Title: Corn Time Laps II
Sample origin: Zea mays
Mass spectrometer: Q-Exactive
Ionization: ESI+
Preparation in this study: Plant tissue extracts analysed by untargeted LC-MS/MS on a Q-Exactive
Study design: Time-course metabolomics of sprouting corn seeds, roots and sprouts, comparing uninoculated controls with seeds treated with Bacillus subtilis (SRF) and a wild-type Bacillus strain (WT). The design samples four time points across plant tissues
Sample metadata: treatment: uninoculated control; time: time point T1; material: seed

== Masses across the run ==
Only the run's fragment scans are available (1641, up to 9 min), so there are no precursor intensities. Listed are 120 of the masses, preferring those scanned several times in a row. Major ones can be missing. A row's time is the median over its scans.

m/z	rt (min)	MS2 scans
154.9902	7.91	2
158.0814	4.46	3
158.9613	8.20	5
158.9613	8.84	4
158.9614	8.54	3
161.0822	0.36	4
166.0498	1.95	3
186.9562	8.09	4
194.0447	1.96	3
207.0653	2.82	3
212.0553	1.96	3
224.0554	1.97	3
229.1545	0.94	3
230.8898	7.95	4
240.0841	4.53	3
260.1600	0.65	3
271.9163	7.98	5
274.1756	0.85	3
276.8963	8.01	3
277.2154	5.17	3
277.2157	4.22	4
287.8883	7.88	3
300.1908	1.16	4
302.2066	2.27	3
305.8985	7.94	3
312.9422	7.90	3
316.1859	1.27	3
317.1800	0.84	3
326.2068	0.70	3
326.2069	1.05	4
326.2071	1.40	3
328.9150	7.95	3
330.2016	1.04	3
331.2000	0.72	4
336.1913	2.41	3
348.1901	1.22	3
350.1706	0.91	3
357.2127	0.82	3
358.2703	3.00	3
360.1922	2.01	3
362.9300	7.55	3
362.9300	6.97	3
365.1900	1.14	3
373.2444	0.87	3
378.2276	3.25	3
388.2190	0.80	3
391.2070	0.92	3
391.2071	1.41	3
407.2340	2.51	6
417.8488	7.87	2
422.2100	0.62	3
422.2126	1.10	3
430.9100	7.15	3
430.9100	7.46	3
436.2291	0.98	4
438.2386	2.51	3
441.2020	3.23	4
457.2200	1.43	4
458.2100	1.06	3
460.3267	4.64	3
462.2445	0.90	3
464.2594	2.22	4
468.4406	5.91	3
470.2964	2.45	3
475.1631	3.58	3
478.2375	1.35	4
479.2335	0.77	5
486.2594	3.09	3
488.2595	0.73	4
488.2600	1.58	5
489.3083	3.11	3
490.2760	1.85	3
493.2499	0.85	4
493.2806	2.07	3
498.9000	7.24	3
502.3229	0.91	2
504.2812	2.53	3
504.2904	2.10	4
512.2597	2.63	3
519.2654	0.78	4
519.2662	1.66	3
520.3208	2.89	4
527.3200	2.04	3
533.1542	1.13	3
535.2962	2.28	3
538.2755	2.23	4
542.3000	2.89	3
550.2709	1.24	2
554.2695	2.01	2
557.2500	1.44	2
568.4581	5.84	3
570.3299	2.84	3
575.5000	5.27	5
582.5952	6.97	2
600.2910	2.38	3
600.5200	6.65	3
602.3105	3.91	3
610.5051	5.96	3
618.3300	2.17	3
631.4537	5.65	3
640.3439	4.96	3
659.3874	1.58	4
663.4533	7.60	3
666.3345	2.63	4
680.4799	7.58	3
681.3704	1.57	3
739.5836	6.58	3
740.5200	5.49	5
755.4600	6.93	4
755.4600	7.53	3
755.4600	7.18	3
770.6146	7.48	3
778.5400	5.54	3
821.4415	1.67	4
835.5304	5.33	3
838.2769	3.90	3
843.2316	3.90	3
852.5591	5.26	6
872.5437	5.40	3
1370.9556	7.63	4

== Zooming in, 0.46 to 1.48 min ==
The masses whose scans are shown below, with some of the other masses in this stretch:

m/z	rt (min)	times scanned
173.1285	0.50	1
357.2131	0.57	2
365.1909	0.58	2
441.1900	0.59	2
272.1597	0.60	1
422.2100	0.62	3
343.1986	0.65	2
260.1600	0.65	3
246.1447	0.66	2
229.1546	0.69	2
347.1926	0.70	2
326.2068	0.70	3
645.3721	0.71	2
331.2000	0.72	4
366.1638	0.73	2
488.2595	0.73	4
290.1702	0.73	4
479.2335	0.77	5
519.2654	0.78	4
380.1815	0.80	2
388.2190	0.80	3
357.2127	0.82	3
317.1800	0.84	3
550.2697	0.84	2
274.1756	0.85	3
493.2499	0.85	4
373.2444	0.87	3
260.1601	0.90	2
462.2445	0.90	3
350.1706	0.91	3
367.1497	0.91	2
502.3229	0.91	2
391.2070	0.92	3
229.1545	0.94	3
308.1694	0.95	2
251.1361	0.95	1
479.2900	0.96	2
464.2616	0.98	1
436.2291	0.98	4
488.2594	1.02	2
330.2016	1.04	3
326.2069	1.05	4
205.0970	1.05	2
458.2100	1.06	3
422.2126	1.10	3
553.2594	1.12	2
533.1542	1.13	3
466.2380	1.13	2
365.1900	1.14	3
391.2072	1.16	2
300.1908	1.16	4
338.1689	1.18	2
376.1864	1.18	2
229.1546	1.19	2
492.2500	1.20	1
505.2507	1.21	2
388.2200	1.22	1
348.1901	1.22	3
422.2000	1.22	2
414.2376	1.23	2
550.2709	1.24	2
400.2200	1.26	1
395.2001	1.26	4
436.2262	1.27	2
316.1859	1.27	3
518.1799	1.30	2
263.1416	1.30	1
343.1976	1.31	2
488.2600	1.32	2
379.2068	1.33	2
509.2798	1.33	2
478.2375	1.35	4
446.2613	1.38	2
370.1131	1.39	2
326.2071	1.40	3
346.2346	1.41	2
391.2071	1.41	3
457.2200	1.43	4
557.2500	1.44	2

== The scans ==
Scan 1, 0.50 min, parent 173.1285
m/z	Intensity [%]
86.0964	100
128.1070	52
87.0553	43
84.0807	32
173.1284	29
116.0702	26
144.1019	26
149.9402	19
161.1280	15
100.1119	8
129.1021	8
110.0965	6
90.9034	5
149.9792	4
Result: Composition C8H17N2O2+; not identified further. May be an in-source fragment.
Assigned peaks: m/z 173.1284 C8H17N2O2+ precursor; m/z 144.1019 C7H14NO2+ (loss of CH3N); m/z 129.1021 C6H13N2O+ (loss of C2H4O); m/z 128.1070 C7H14NO+ (loss of CH3NO); m/z 116.0702 C5H10NO2+ (loss of C3H7N); m/z 110.0965 C7H12N+ (loss of CH5NO2); m/z 100.1119 C6H14N+ (loss of C2H3NO2); m/z 87.0553 C3H7N2O+ (loss of C5H10O); m/z 86.0964 C5H12N+ (loss of C3H5NO2); m/z 84.0807 C5H10N+ (loss of C3H7NO2)

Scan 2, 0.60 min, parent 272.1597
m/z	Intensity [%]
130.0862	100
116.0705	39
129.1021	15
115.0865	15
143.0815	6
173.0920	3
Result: Likely formula C12H21N3O4 ([M+H]+, ion C12H22N3O4+).
Assigned peaks: m/z 143.0815 C6H11N2O2+; m/z 130.0862 C6H12NO2+; m/z 129.1021 C6H13N2O+; m/z 116.0705 C5H10NO2+; m/z 115.0865 C5H11N2O+

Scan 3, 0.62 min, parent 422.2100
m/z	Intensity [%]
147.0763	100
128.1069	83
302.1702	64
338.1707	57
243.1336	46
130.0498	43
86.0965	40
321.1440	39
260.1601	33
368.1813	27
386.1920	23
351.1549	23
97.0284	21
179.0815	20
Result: Likely formula C17H31N3O9 ([M+H]+, ion C17H32N3O9+).
Assigned peaks: m/z 386.1920 C17H28N3O7+ (loss of 2 H2O); m/z 368.1813 C17H26N3O6+ (loss of 3 H2O); m/z 351.1549 C17H23N2O6+; m/z 338.1707 C16H24N3O5+; m/z 321.1440 C16H21N2O5+; m/z 302.1702 C13H24N3O5+; m/z 260.1601 C11H22N3O4+; m/z 243.1336 C11H19N2O4+; m/z 179.0815 C9H11N2O2+; m/z 147.0763 C5H11N2O3+; m/z 130.0498 C5H8NO3+; m/z 128.1069 C7H14NO+; m/z 97.0284 C5H5O2+; m/z 86.0965 C5H12N+

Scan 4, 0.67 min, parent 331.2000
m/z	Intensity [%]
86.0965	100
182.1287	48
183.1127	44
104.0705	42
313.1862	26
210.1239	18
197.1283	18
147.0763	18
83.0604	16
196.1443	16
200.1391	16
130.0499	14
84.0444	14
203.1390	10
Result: By mass alone: 147.0763 C5H11N2O3+, 130.0499 C5H8NO3+, 104.0705 C4H10NO2+, 86.0965 C5H12N+, 84.0444 C4H6NO+, 83.0604 C4H7N2+. Possible markers: 86.0965 (leucine or isoleucine immonium).

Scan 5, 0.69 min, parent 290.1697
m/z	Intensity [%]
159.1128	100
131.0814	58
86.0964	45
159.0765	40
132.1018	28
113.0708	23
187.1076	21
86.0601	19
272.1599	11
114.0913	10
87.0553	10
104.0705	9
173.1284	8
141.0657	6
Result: Likely formula C12H23N3O5 ([M+H]+, ion C12H24N3O5+).
Chance of each structure for C12H23N3O5 [M+H]+: 0.12 Gly-Thr-Leu, CC(C)CC(NC(=O)C(NC(=O)CN)C(C)O)C(=O)O; 0.03 Ser-Ala-Leu, CC(C)CC(NC(=O)C(C)NC(=O)C(N)CO)C(=O)O; 0.85 none of these
Assigned peaks: m/z 272.1599 C12H22N3O4+ (loss of H2O); m/z 187.1076 C8H15N2O3+; m/z 173.1284 C8H17N2O2+; m/z 159.1128 C7H15N2O2+; m/z 159.0765 C6H11N2O3+; m/z 141.0657 C6H9N2O2+; m/z 132.1018 C6H14NO2+; m/z 131.0814 C5H11N2O2+; m/z 114.0913 C6H12NO+; m/z 113.0708 C5H9N2O+; m/z 104.0705 C4H10NO2+; m/z 87.0553 C3H7N2O+; m/z 86.0964 C5H12N+; m/z 86.0601 C4H8NO+

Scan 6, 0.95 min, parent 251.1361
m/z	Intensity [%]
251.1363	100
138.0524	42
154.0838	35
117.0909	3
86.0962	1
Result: Likely formula C11H20N2O3 ([M+Na]+, ion C11H20N2NaO3+).
Chance of each structure for C11H20N2O3 [M+Na]+: 0.12 H-Ile-Pro-OH, CCC(C)C(N)C(=O)N1CCCC1C(=O)O; 0.11 Leucylproline, CC(C)CC(N)C(=O)N1CCCC1C(=O)O; 0.77 none of these
Assigned peaks: m/z 251.1363 C11H20N2NaO3+ precursor; m/z 154.0838 C6H13NNaO2+ (loss of C5H7NO); m/z 138.0524 C5H9NNaO2+; m/z 117.0909 C6H13O2+

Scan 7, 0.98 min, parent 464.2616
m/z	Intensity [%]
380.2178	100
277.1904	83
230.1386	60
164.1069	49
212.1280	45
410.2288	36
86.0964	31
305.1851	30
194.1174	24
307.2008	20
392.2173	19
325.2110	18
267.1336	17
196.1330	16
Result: Likely formula C20H37N3O9 ([M+H]+, ion C20H38N3O9+).
Chance of each structure for C20H37N3O9 [M+H]+: 0.11 CC(C)CC(NCC(=O)C(O)C(O)C(O)CO)C(=O)NC(CC(C)C)C(=O)NCC(=O)O (in silico); 0.89 none of these
Assigned peaks: m/z 410.2288 C20H32N3O6+ (loss of 3 H2O); m/z 392.2173 C20H30N3O5+; m/z 380.2178 C19H30N3O5+; m/z 325.2110 C17H29N2O4+; m/z 307.2008 C17H27N2O3+; m/z 305.1851 C17H25N2O3+; m/z 230.1386 C11H20NO4+; m/z 212.1280 C11H18NO3+; m/z 196.1330 C11H18NO2+; m/z 194.1174 C11H16NO2+; m/z 164.1069 C10H14NO+; m/z 86.0964 C5H12N+

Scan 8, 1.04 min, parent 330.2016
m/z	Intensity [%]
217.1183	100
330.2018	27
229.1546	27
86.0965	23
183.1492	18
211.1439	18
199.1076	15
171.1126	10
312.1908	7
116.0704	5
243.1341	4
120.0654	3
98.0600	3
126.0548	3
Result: Likely formula C15H27N3O5 ([M+H]+, ion C15H28N3O5+).
Assigned peaks: m/z 330.2018 C15H28N3O5+ precursor; m/z 312.1908 C15H26N3O4+ (loss of H2O); m/z 229.1546 C11H21N2O3+; m/z 217.1183 C9H17N2O4+; m/z 211.1439 C11H19N2O2+; m/z 199.1076 C9H15N2O3+; m/z 183.1492 C10H19N2O+; m/z 171.1126 C8H15N2O2+; m/z 116.0704 C5H10NO2+; m/z 86.0965 C5H12N+

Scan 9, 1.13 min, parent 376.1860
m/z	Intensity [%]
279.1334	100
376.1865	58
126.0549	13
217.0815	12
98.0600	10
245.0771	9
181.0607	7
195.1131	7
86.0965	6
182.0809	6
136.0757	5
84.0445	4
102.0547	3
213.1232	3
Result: Composition C19H26N3O5+; not identified further. Likely class: Polypeptides. May be an in-source fragment.
Assigned peaks: m/z 376.1865 C19H26N3O5+ precursor; m/z 279.1334 C14H19N2O4+ (loss of C5H7NO); m/z 217.0815 C8H13N2O5+; m/z 195.1131 C10H15N2O2+; m/z 182.0809 C9H12NO3+; m/z 181.0607 C8H9N2O3+; m/z 136.0757 C8H10NO+; m/z 126.0549 C6H8NO2+; m/z 98.0600 C5H8NO+; m/z 86.0965 C5H12N+; m/z 84.0445 C4H6NO+

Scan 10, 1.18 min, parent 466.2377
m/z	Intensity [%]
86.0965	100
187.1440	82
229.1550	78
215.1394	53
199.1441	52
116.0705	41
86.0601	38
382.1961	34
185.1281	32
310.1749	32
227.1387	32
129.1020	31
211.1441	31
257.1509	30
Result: By mass alone: 116.0705 C5H10NO2+, 86.0965 C5H12N+, 86.0601 C4H8NO+. Possible markers: 86.0965 (leucine or isoleucine immonium).

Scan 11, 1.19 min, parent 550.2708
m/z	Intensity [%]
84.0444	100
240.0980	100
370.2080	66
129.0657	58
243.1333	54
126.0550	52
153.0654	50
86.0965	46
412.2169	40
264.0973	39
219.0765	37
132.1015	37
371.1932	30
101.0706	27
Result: Likely formula C22H39N5O11 ([M+H]+, ion C22H40N5O11+).
Assigned peaks: m/z 370.2080 C16H28N5O5+; m/z 264.0973 C12H14N3O4+; m/z 243.1333 C11H19N2O4+; m/z 240.0980 C10H14N3O4+; m/z 219.0765 C11H11N2O3+; m/z 153.0654 C7H9N2O2+; m/z 132.1015 C6H14NO2+; m/z 129.0657 C5H9N2O2+; m/z 126.0550 C6H8NO2+; m/z 101.0706 C4H9N2O+; m/z 86.0965 C5H12N+; m/z 84.0444 C4H6NO+

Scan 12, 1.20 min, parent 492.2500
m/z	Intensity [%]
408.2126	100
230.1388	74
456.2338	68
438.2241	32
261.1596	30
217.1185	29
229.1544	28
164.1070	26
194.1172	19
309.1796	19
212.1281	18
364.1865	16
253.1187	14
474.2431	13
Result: Candidate ion formulas, none certain: C25H38N3O5S+ 0.10.

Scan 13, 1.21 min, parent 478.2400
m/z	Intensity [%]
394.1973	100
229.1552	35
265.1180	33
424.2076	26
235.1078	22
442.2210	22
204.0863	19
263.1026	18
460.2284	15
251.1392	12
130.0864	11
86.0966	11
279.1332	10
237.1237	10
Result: Ion formula probably C20H36N3O10+.
Chance of each structure for C20H35N3O10 [M+H]+: 0.06 CC(C)CC(NC(=O)C1CCCN1C(=O)C(CO)NCC(=O)C(O)C(O)C(O)CO)C(=O)O (in silico); 0.04 CCC(C)C(NC(=O)C1CCCN1C(=O)C(CO)NCC(=O)C(O)C(O)C(O)CO)C(=O)O (in silico); 0.90 none of these
Assigned peaks: m/z 460.2284 C20H34N3O9+ (loss of H2O); m/z 442.2210 C20H32N3O8+ (loss of 2 H2O); m/z 424.2076 C20H30N3O7+ (loss of 3 H2O); m/z 394.1973 C19H28N3O6+; m/z 251.1392 C13H19N2O3+; m/z 237.1237 C12H17N2O3+; m/z 235.1078 C12H15N2O3+; m/z 229.1552 C11H21N2O3+; m/z 204.0863 C8H14NO5+; m/z 130.0864 C6H12NO2+; m/z 86.0966 C5H12N+

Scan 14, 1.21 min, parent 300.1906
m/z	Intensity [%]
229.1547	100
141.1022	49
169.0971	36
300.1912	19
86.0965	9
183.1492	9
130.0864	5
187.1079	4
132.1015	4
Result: [M+H]+ of C14H25N3O4; a weak lead is Ala-Pro-Ile, CCC(C)C(NC(=O)C1CCCN1C(=O)C(C)N)C(=O)O or something close to it.
Chance of each structure for C14H25N3O4 [M+H]+: 0.39 Ala-Pro-Ile, CCC(C)C(NC(=O)C1CCCN1C(=O)C(C)N)C(=O)O; 0.18 Ala-Pro-Leu, CC(C)CC(NC(=O)C1CCCN1C(=O)C(C)N)C(=O)O; 0.43 none of these
Assigned peaks: m/z 300.1912 C14H26N3O4+ precursor; m/z 229.1547 C11H21N2O3+ (loss of C3H5NO); m/z 183.1492 C10H19N2O+; m/z 169.0971 C8H13N2O2+; m/z 141.1022 C7H13N2O+; m/z 130.0864 C6H12NO2+; m/z 86.0965 C5H12N+

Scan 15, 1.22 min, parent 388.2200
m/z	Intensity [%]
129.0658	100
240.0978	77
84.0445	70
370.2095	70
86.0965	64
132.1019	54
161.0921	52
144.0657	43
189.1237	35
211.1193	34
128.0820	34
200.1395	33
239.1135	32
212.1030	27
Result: Likely formula C16H29N5O6 ([M+H]+, ion C16H30N5O6+).
Chance of each structure for C16H29N5O6 [M+H]+: 0.28 Gln-Gln-Leu, CC(C)CC(NC(=O)C(CCC(N)=O)NC(=O)C(N)CCC(N)=O)C(=O)O; 0.15 Gln-Gln-Ile, CCC(C)C(NC(=O)C(CCC(N)=O)NC(=O)C(N)CCC(N)=O)C(=O)O; 0.57 none of these
Assigned peaks: m/z 370.2095 C16H28N5O5+ (loss of H2O); m/z 240.0978 C10H14N3O4+; m/z 239.1135 C10H15N4O3+; m/z 212.1030 C9H14N3O3+; m/z 211.1193 C9H15N4O2+; m/z 200.1395 C9H18N3O2+; m/z 189.1237 C8H17N2O3+; m/z 161.0921 C6H13N2O3+; m/z 144.0657 C6H10NO3+; m/z 132.1019 C6H14NO2+; m/z 129.0658 C5H9N2O2+; m/z 128.0820 C5H10N3O+; m/z 86.0965 C5H12N+; m/z 84.0445 C4H6NO+

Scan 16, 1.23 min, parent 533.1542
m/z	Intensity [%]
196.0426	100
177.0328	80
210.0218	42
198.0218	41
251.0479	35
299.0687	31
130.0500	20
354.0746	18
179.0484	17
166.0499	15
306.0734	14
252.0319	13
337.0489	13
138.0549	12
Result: Likely formula C20H28N4O11S ([M+H]+, ion C20H29N4O11S+).
Assigned peaks: m/z 354.0746 C14H16N3O6S+; m/z 337.0489 C14H13N2O6S+; m/z 299.0687 C12H15N2O5S+; m/z 210.0218 C9H8NO3S+; m/z 198.0218 C8H8NO3S+; m/z 196.0426 C9H10NO2S+; m/z 166.0499 C8H8NO3+; m/z 138.0549 C7H8NO2+; m/z 130.0500 C5H8NO3+

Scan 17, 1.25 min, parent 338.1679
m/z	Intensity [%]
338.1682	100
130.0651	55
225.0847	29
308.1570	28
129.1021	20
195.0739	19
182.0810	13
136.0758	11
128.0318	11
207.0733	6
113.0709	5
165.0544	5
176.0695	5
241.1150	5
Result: Likely formula C14H25N3O5 ([M+Na]+, ion C14H25N3NaO5+).
Assigned peaks: m/z 338.1682 C14H25N3NaO5+ precursor; m/z 308.1570 C13H23N3NaO4+ (loss of CH2O); m/z 241.1150 C9H18N2NaO4+ (loss of C5H7NO); m/z 225.0847 C8H14N2NaO4+; m/z 207.0733 C8H12N2NaO3+; m/z 195.0739 C7H12N2NaO3+; m/z 182.0810 C9H12NO3+; m/z 176.0695 C10H10NO2+; m/z 165.0544 C9H9O3+; m/z 136.0758 C8H10NO+; m/z 130.0651 C9H8N+; m/z 129.1021 C6H13N2O+; m/z 128.0318 C3H7NNaO3+; m/z 113.0709 C5H9N2O+

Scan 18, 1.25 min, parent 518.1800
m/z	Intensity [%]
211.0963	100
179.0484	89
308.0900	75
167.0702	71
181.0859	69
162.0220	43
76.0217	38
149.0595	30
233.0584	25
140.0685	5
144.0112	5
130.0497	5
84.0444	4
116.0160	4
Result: Likely formula C21H31N3O10S ([M+H]+, ion C21H32N3O10S+).
Chance of each structure for C21H31N3O10S [M+H]+: 0.22 COc1cc(C(CCO)SCC(NC(=O)CCC(N)C(=O)O)C(=O)NCC(=O)O)cc(OC)c1O (in silico); 0.78 none of these
Assigned peaks: m/z 211.0963 C11H15O4+; m/z 181.0859 C10H13O3+; m/z 167.0702 C9H11O3+; m/z 162.0220 C5H8NO3S+; m/z 149.0595 C9H9O2+; m/z 144.0112 C5H6NO2S+; m/z 130.0497 C5H8NO3+; m/z 116.0160 C4H6NOS+; m/z 84.0444 C4H6NO+; m/z 76.0217 C2H6NS+

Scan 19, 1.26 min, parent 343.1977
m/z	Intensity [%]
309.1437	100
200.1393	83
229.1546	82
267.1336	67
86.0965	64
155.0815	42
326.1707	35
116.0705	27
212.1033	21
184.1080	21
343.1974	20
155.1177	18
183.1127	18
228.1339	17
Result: Composition C15H27N4O5+; not identified further.
Assigned peaks: m/z 343.1974 C15H27N4O5+ precursor; m/z 326.1707 C15H24N3O5+ (loss of NH3); m/z 267.1336 C13H19N2O4+ (loss of C2H8N2O); m/z 229.1546 C11H21N2O3+; m/z 228.1339 C10H18N3O3+; m/z 212.1033 C9H14N3O3+; m/z 200.1393 C9H18N3O2+; m/z 184.1080 C8H14N3O2+; m/z 183.1127 C9H15N2O2+; m/z 155.1177 C8H15N2O+; m/z 155.0815 C7H11N2O2+; m/z 116.0705 C5H10NO2+; m/z 86.0965 C5H12N+

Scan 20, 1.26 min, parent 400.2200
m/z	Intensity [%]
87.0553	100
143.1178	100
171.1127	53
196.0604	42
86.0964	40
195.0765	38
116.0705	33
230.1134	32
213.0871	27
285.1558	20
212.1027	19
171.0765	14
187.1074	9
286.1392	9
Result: Likely formula C17H29N5O6 ([M+H]+, ion C17H30N5O6+).
Chance of each structure for C17H29N5O6 [M+H]+: 0.13 CC(C)CC(NC(=O)CN)C(=O)NC(CC(N)=O)C(=O)N1CCCC1C(=O)O (in silico); 0.03 CCC(C)C(NC(=O)CN)C(=O)NC(CC(N)=O)C(=O)N1CCCC1C(=O)O (in silico); 0.84 none of these
Assigned peaks: m/z 286.1392 C12H20N3O5+; m/z 285.1558 C12H21N4O4+; m/z 230.1134 C9H16N3O4+; m/z 213.0871 C9H13N2O4+; m/z 212.1027 C9H14N3O3+; m/z 196.0604 C9H10NO4+; m/z 195.0765 C9H11N2O3+; m/z 187.1074 C8H15N2O3+; m/z 171.1127 C8H15N2O2+; m/z 171.0765 C7H11N2O3+; m/z 143.1178 C7H15N2O+; m/z 116.0705 C5H10NO2+; m/z 87.0553 C3H7N2O+; m/z 86.0964 C5H12N+

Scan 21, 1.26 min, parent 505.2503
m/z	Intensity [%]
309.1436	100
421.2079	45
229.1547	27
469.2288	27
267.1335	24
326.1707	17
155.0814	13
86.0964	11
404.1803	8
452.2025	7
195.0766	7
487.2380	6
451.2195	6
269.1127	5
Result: Ion formula probably C21H37N4O10+.
Assigned peaks: m/z 487.2380 C21H35N4O9+ (loss of H2O); m/z 469.2288 C21H33N4O8+ (loss of 2 H2O); m/z 452.2025 C21H30N3O8+ (loss of 2 H2O + NH3); m/z 451.2195 C21H31N4O7+ (loss of 3 H2O); m/z 404.1803 C20H26N3O6+; m/z 326.1707 C15H24N3O5+; m/z 309.1436 C15H21N2O5+; m/z 269.1127 C12H17N2O5+; m/z 267.1335 C13H19N2O4+; m/z 229.1547 C11H21N2O3+; m/z 195.0766 C9H11N2O3+; m/z 155.0814 C7H11N2O2+; m/z 86.0964 C5H12N+

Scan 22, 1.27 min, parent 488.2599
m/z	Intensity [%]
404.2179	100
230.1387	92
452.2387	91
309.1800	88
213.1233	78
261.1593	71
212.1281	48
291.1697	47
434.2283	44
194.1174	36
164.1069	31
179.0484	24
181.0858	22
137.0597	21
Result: Likely formula C22H37N3O9 ([M+H]+, ion C22H38N3O9+).
Chance of each structure for C22H37N3O9 [M+H]+: 0.09 CC(C)CC(NCC(=O)C(O)C(O)C(O)CO)C(=O)N1CCCC1C(=O)N1CCCC1C(=O)O (in silico); 0.05 CCC(C)C(NCC(=O)C(O)C(O)C(O)CO)C(=O)N1CCCC1C(=O)N1CCCC1C(=O)O (in silico); 0.86 none of these
Assigned peaks: m/z 452.2387 C22H34N3O7+ (loss of 2 H2O); m/z 434.2283 C22H32N3O6+ (loss of 3 H2O); m/z 404.2179 C21H30N3O5+; m/z 309.1800 C16H25N2O4+; m/z 291.1697 C16H23N2O3+; m/z 261.1593 C15H21N2O2+; m/z 230.1387 C11H20NO4+; m/z 213.1233 C10H17N2O3+; m/z 212.1281 C11H18NO3+; m/z 194.1174 C11H16NO2+; m/z 181.0858 C10H13O3+; m/z 179.0484 C13H7O+; m/z 164.1069 C10H14NO+; m/z 137.0597 C8H9O2+

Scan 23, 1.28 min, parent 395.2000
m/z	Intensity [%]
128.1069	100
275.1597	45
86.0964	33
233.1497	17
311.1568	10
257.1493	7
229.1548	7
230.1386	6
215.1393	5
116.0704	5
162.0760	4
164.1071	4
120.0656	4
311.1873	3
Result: Ion formula probably C16H31N2O9+.
Assigned peaks: m/z 275.1597 C12H23N2O5+; m/z 257.1493 C12H21N2O4+; m/z 233.1497 C10H21N2O4+; m/z 230.1386 C11H20NO4+; m/z 229.1548 C11H21N2O3+; m/z 215.1393 C10H19N2O3+; m/z 164.1071 C10H14NO+; m/z 162.0760 C6H12NO4+; m/z 128.1069 C7H14NO+; m/z 120.0656 C4H10NO3+; m/z 116.0704 C5H10NO2+; m/z 86.0964 C5H12N+

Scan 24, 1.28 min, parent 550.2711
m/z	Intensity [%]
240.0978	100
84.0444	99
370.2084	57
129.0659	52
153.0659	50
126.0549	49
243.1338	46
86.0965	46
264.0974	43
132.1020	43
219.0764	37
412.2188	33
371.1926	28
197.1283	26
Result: Likely formula C22H39N5O11 ([M+H]+, ion C22H40N5O11+).
Assigned peaks: m/z 370.2084 C16H28N5O5+; m/z 264.0974 C12H14N3O4+; m/z 243.1338 C11H19N2O4+; m/z 240.0978 C10H14N3O4+; m/z 219.0764 C11H11N2O3+; m/z 197.1283 C10H17N2O2+; m/z 153.0659 C7H9N2O2+; m/z 132.1020 C6H14NO2+; m/z 129.0659 C5H9N2O2+; m/z 126.0549 C6H8NO2+; m/z 86.0965 C5H12N+; m/z 84.0444 C4H6NO+

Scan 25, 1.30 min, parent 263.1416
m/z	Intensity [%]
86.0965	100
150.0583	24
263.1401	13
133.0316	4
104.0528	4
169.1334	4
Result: Likely formula C11H22N2O3S ([M+H]+, ion C11H23N2O3S+).
Chance of each structure for C11H22N2O3S [M+H]+: 0.17 Leu-met, CSCCC(NC(=O)C(N)CC(C)C)C(=O)O; 0.07 H-Ile-Met-OH, CCC(C)C(N)C(=O)NC(CCSC)C(=O)O; 0.76 none of these
Assigned peaks: m/z 263.1401 C11H23N2O3S+ precursor; m/z 169.1334 C9H17N2O+ (loss of C2H6O2S); m/z 150.0583 C5H12NO2S+; m/z 133.0316 C5H9O2S+; m/z 104.0528 C4H10NS+; m/z 86.0965 C5H12N+

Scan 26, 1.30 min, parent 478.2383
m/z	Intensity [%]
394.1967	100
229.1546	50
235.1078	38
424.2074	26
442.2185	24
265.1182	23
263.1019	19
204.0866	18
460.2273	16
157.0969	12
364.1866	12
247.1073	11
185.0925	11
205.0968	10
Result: Ion formula probably C20H36N3O10+.
Chance of each structure for C20H35N3O10 [M+H]+: 0.06 CC(C)CC(NC(=O)C1CCCN1C(=O)C(CO)NCC(=O)C(O)C(O)C(O)CO)C(=O)O (in silico); 0.04 CCC(C)C(NC(=O)C1CCCN1C(=O)C(CO)NCC(=O)C(O)C(O)C(O)CO)C(=O)O (in silico); 0.90 none of these
Assigned peaks: m/z 460.2273 C20H34N3O9+ (loss of H2O); m/z 442.2185 C20H32N3O8+ (loss of 2 H2O); m/z 424.2074 C20H30N3O7+ (loss of 3 H2O); m/z 394.1967 C19H28N3O6+; m/z 364.1866 C18H26N3O5+; m/z 247.1073 C13H15N2O3+; m/z 235.1078 C12H15N2O3+; m/z 229.1546 C11H21N2O3+; m/z 205.0968 C11H13N2O2+; m/z 204.0866 C8H14NO5+; m/z 185.0925 C8H13N2O3+; m/z 157.0969 C7H13N2O2+

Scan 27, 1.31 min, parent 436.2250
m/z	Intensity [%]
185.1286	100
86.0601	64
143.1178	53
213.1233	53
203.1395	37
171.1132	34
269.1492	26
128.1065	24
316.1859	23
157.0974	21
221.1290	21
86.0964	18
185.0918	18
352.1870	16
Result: By mass alone: 86.0964 C5H12N+, 86.0601 C4H8NO+. Possible markers: 86.0964 (leucine or isoleucine immonium). Candidate ion formulas, none certain: C22H34N3O4S+ 0.09.

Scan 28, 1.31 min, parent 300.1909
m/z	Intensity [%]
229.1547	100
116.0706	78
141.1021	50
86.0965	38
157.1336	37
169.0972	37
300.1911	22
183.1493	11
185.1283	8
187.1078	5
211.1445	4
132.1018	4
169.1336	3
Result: [M+H]+ of C14H25N3O4; a weak lead is Ala-Pro-Ile, CCC(C)C(NC(=O)C1CCCN1C(=O)C(C)N)C(=O)O or something close to it.
Chance of each structure for C14H25N3O4 [M+H]+: 0.29 Ala-Pro-Ile, CCC(C)C(NC(=O)C1CCCN1C(=O)C(C)N)C(=O)O; 0.09 Ala-Ile-Pro, CCC(C)C(NC(=O)C(C)N)C(=O)N1CCCC1C(=O)O; 0.06 Ala-Pro-Leu, CC(C)CC(NC(=O)C1CCCN1C(=O)C(C)N)C(=O)O; 0.04 Ala-Leu-Pro, CC(C)CC(NC(=O)C(C)N)C(=O)N1CCCC1C(=O)O; 0.52 none of these
Assigned peaks: m/z 300.1911 C14H26N3O4+ precursor; m/z 229.1547 C11H21N2O3+ (loss of C3H5NO); m/z 187.1078 C8H15N2O3+; m/z 185.1283 C9H17N2O2+; m/z 183.1493 C10H19N2O+; m/z 169.0972 C8H13N2O2+; m/z 157.1336 C8H17N2O+; m/z 141.1021 C7H13N2O+; m/z 116.0706 C5H10NO2+; m/z 86.0965 C5H12N+

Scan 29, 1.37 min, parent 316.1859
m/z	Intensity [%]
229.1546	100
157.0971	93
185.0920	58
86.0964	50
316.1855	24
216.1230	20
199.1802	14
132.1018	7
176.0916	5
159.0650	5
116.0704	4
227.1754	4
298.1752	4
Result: Likely formula C14H25N3O5 ([M+H]+, ion C14H26N3O5+).
Assigned peaks: m/z 316.1855 C14H26N3O5+ precursor; m/z 229.1546 C11H21N2O3+ (loss of C3H5NO2); m/z 216.1230 C10H18NO4+; m/z 199.1802 C11H23N2O+; m/z 185.0920 C8H13N2O3+; m/z 176.0916 C7H14NO4+; m/z 159.0650 C7H11O4+; m/z 157.0971 C7H13N2O2+; m/z 132.1018 C6H14NO2+; m/z 116.0704 C5H10NO2+; m/z 86.0964 C5H12N+

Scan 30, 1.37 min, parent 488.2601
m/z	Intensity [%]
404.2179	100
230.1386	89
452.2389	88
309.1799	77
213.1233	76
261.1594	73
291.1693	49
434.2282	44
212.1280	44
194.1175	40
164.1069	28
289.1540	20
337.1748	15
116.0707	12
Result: Likely formula C22H37N3O9 ([M+H]+, ion C22H38N3O9+).
Chance of each structure for C22H37N3O9 [M+H]+: 0.09 CC(C)CC(NCC(=O)C(O)C(O)C(O)CO)C(=O)N1CCCC1C(=O)N1CCCC1C(=O)O (in silico); 0.05 CCC(C)C(NCC(=O)C(O)C(O)C(O)CO)C(=O)N1CCCC1C(=O)N1CCCC1C(=O)O (in silico); 0.86 none of these
Assigned peaks: m/z 452.2389 C22H34N3O7+ (loss of 2 H2O); m/z 434.2282 C22H32N3O6+ (loss of 3 H2O); m/z 404.2179 C21H30N3O5+; m/z 337.1748 C17H25N2O5+; m/z 309.1799 C16H25N2O4+; m/z 291.1693 C16H23N2O3+; m/z 261.1594 C15H21N2O2+; m/z 230.1386 C11H20NO4+; m/z 213.1233 C10H17N2O3+; m/z 212.1280 C11H18NO3+; m/z 194.1175 C11H16NO2+; m/z 164.1069 C10H14NO+; m/z 116.0707 C5H10NO2+

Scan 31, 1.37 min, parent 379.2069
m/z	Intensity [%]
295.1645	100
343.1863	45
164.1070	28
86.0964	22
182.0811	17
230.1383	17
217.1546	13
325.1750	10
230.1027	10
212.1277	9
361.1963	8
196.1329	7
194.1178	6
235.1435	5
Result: Ion formula probably C16H31N2O8+.
Assigned peaks: m/z 361.1963 C16H29N2O7+ (loss of H2O); m/z 343.1863 C16H27N2O6+ (loss of 2 H2O); m/z 325.1750 C16H25N2O5+ (loss of 3 H2O); m/z 295.1645 C15H23N2O4+; m/z 235.1435 C13H19N2O2+; m/z 230.1383 C11H20NO4+; m/z 230.1027 C10H16NO5+; m/z 217.1546 C10H21N2O3+; m/z 212.1277 C11H18NO3+; m/z 196.1329 C11H18NO2+; m/z 194.1178 C11H16NO2+; m/z 182.0811 C9H12NO3+; m/z 164.1070 C10H14NO+; m/z 86.0964 C5H12N+

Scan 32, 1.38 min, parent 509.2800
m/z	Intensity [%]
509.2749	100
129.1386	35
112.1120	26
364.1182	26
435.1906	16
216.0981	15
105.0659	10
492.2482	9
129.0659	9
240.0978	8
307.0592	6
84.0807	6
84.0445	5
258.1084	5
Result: By mass alone: 129.1386 C7H17N2+, 112.1120 C7H14N+, 105.0659 C3H9N2O2+, 84.0807 C5H10N+, 84.0445 C4H6NO+. Possible markers: 84.0807 (lysine or pipecolate immonium), 84.0445 (glutamate or glutamine fragment).

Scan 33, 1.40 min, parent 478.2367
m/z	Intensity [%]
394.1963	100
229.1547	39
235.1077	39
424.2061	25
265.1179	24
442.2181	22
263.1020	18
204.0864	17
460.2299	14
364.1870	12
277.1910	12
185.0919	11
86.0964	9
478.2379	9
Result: Ion formula probably C20H36N3O10+.
Chance of each structure for C20H35N3O10 [M+H]+: 0.06 CC(C)CC(NC(=O)C1CCCN1C(=O)C(CO)NCC(=O)C(O)C(O)C(O)CO)C(=O)O (in silico); 0.04 CCC(C)C(NC(=O)C1CCCN1C(=O)C(CO)NCC(=O)C(O)C(O)C(O)CO)C(=O)O (in silico); 0.90 none of these
Assigned peaks: m/z 478.2379 C20H36N3O10+ precursor; m/z 460.2299 C20H34N3O9+ (loss of H2O); m/z 442.2181 C20H32N3O8+ (loss of 2 H2O); m/z 424.2061 C20H30N3O7+ (loss of 3 H2O); m/z 394.1963 C19H28N3O6+; m/z 364.1870 C18H26N3O5+; m/z 277.1910 C16H25N2O2+; m/z 235.1077 C12H15N2O3+; m/z 229.1547 C11H21N2O3+; m/z 204.0864 C8H14NO5+; m/z 185.0919 C8H13N2O3+; m/z 86.0964 C5H12N+

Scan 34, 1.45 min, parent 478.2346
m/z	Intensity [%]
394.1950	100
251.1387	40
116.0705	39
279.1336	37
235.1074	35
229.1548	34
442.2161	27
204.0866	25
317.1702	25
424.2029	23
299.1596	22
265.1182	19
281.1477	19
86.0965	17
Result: Precursor loses 3 H2O to 424.2029. By mass alone: 116.0705 C5H10NO2+, 86.0965 C5H12N+. Possible markers: 86.0965 (leucine or isoleucine immonium).

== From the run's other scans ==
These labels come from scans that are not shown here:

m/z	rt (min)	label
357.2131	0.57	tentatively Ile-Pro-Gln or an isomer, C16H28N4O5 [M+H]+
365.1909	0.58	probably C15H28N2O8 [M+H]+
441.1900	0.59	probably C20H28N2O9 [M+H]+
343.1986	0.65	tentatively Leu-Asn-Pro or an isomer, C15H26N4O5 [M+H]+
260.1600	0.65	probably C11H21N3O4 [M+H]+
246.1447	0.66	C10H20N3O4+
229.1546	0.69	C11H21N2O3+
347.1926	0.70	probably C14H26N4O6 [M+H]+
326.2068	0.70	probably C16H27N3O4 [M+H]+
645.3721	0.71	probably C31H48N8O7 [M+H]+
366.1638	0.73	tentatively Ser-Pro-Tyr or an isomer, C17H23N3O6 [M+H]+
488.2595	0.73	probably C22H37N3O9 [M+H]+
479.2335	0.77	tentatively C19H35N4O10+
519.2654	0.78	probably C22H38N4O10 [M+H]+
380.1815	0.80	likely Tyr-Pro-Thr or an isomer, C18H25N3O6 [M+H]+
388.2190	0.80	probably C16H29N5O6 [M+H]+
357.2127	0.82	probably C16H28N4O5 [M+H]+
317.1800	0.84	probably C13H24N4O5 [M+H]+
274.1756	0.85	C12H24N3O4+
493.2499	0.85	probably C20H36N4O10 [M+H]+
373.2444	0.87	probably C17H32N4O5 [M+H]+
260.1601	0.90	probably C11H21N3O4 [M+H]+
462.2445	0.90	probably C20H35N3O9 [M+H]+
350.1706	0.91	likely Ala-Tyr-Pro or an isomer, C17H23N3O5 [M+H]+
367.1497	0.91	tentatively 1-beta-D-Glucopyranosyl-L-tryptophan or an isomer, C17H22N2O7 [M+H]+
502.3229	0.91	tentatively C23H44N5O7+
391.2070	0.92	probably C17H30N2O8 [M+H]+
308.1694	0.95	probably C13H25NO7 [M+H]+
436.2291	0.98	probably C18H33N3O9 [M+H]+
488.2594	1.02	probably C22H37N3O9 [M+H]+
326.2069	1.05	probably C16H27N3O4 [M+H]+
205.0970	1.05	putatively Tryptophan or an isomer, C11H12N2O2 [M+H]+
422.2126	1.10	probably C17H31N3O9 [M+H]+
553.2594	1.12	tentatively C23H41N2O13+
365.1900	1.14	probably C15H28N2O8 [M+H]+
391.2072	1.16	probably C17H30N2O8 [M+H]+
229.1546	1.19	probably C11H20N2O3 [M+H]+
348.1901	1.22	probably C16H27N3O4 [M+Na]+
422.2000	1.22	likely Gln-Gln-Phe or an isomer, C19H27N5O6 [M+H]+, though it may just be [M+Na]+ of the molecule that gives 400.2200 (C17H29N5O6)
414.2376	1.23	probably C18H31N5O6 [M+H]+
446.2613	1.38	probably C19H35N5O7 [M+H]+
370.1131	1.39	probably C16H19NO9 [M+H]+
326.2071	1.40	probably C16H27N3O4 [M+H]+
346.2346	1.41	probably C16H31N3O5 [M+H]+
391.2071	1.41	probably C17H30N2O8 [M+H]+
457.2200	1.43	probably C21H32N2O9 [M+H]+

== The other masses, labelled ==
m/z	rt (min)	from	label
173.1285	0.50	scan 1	C8H17N2O2+
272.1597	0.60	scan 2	probably C12H21N3O4 [M+H]+
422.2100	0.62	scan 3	probably C17H31N3O9 [M+H]+
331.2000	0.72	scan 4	unknown
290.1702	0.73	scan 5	probably C12H23N3O5 [M+H]+
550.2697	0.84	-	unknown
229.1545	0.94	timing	probably [M+H]+ of the molecule that gives 251.1361 (C11H20N2O3)
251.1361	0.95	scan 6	probably C11H20N2O3 [M+Na]+
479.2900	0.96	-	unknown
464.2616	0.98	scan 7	probably C20H37N3O9 [M+H]+
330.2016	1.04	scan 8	probably C15H27N3O5 [M+H]+
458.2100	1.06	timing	probably [M+Na]+ of the molecule that gives 436.2291 (C18H33N3O9)
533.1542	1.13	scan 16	probably C20H28N4O11S [M+H]+
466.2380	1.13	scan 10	unknown
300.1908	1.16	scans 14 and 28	tentatively Ala-Pro-Ile or an isomer, C14H25N3O4 [M+H]+
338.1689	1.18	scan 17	probably C14H25N3O5 [M+Na]+
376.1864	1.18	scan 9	C19H26N3O5+
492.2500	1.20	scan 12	unknown
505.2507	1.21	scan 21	tentatively C21H37N4O10+
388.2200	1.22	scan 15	probably C16H29N5O6 [M+H]+
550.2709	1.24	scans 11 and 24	probably C22H39N5O11 [M+H]+
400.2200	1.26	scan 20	probably C17H29N5O6 [M+H]+
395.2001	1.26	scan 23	tentatively C16H31N2O9+
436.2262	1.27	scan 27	unknown
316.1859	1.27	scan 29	probably C14H25N3O5 [M+H]+
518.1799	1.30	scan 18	probably C21H31N3O10S [M+H]+
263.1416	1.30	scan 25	probably C11H22N2O3S [M+H]+
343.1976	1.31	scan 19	C15H27N4O5+
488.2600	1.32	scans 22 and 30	probably C22H37N3O9 [M+H]+
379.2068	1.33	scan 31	tentatively C16H31N2O8+
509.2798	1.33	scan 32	unknown
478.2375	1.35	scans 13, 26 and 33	tentatively C20H36N3O10+
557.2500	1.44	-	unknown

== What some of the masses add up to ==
- At 0.95 min, 2 masses probably come from one molecule, C11H20N2O3: 251.1361 [M+Na]+ and 229.1545 [M+H]+.
- At 0.98 min, 2 masses probably come from one molecule, C18H33N3O9: 436.2291 [M+H]+ and 458.2100 [M+Na]+.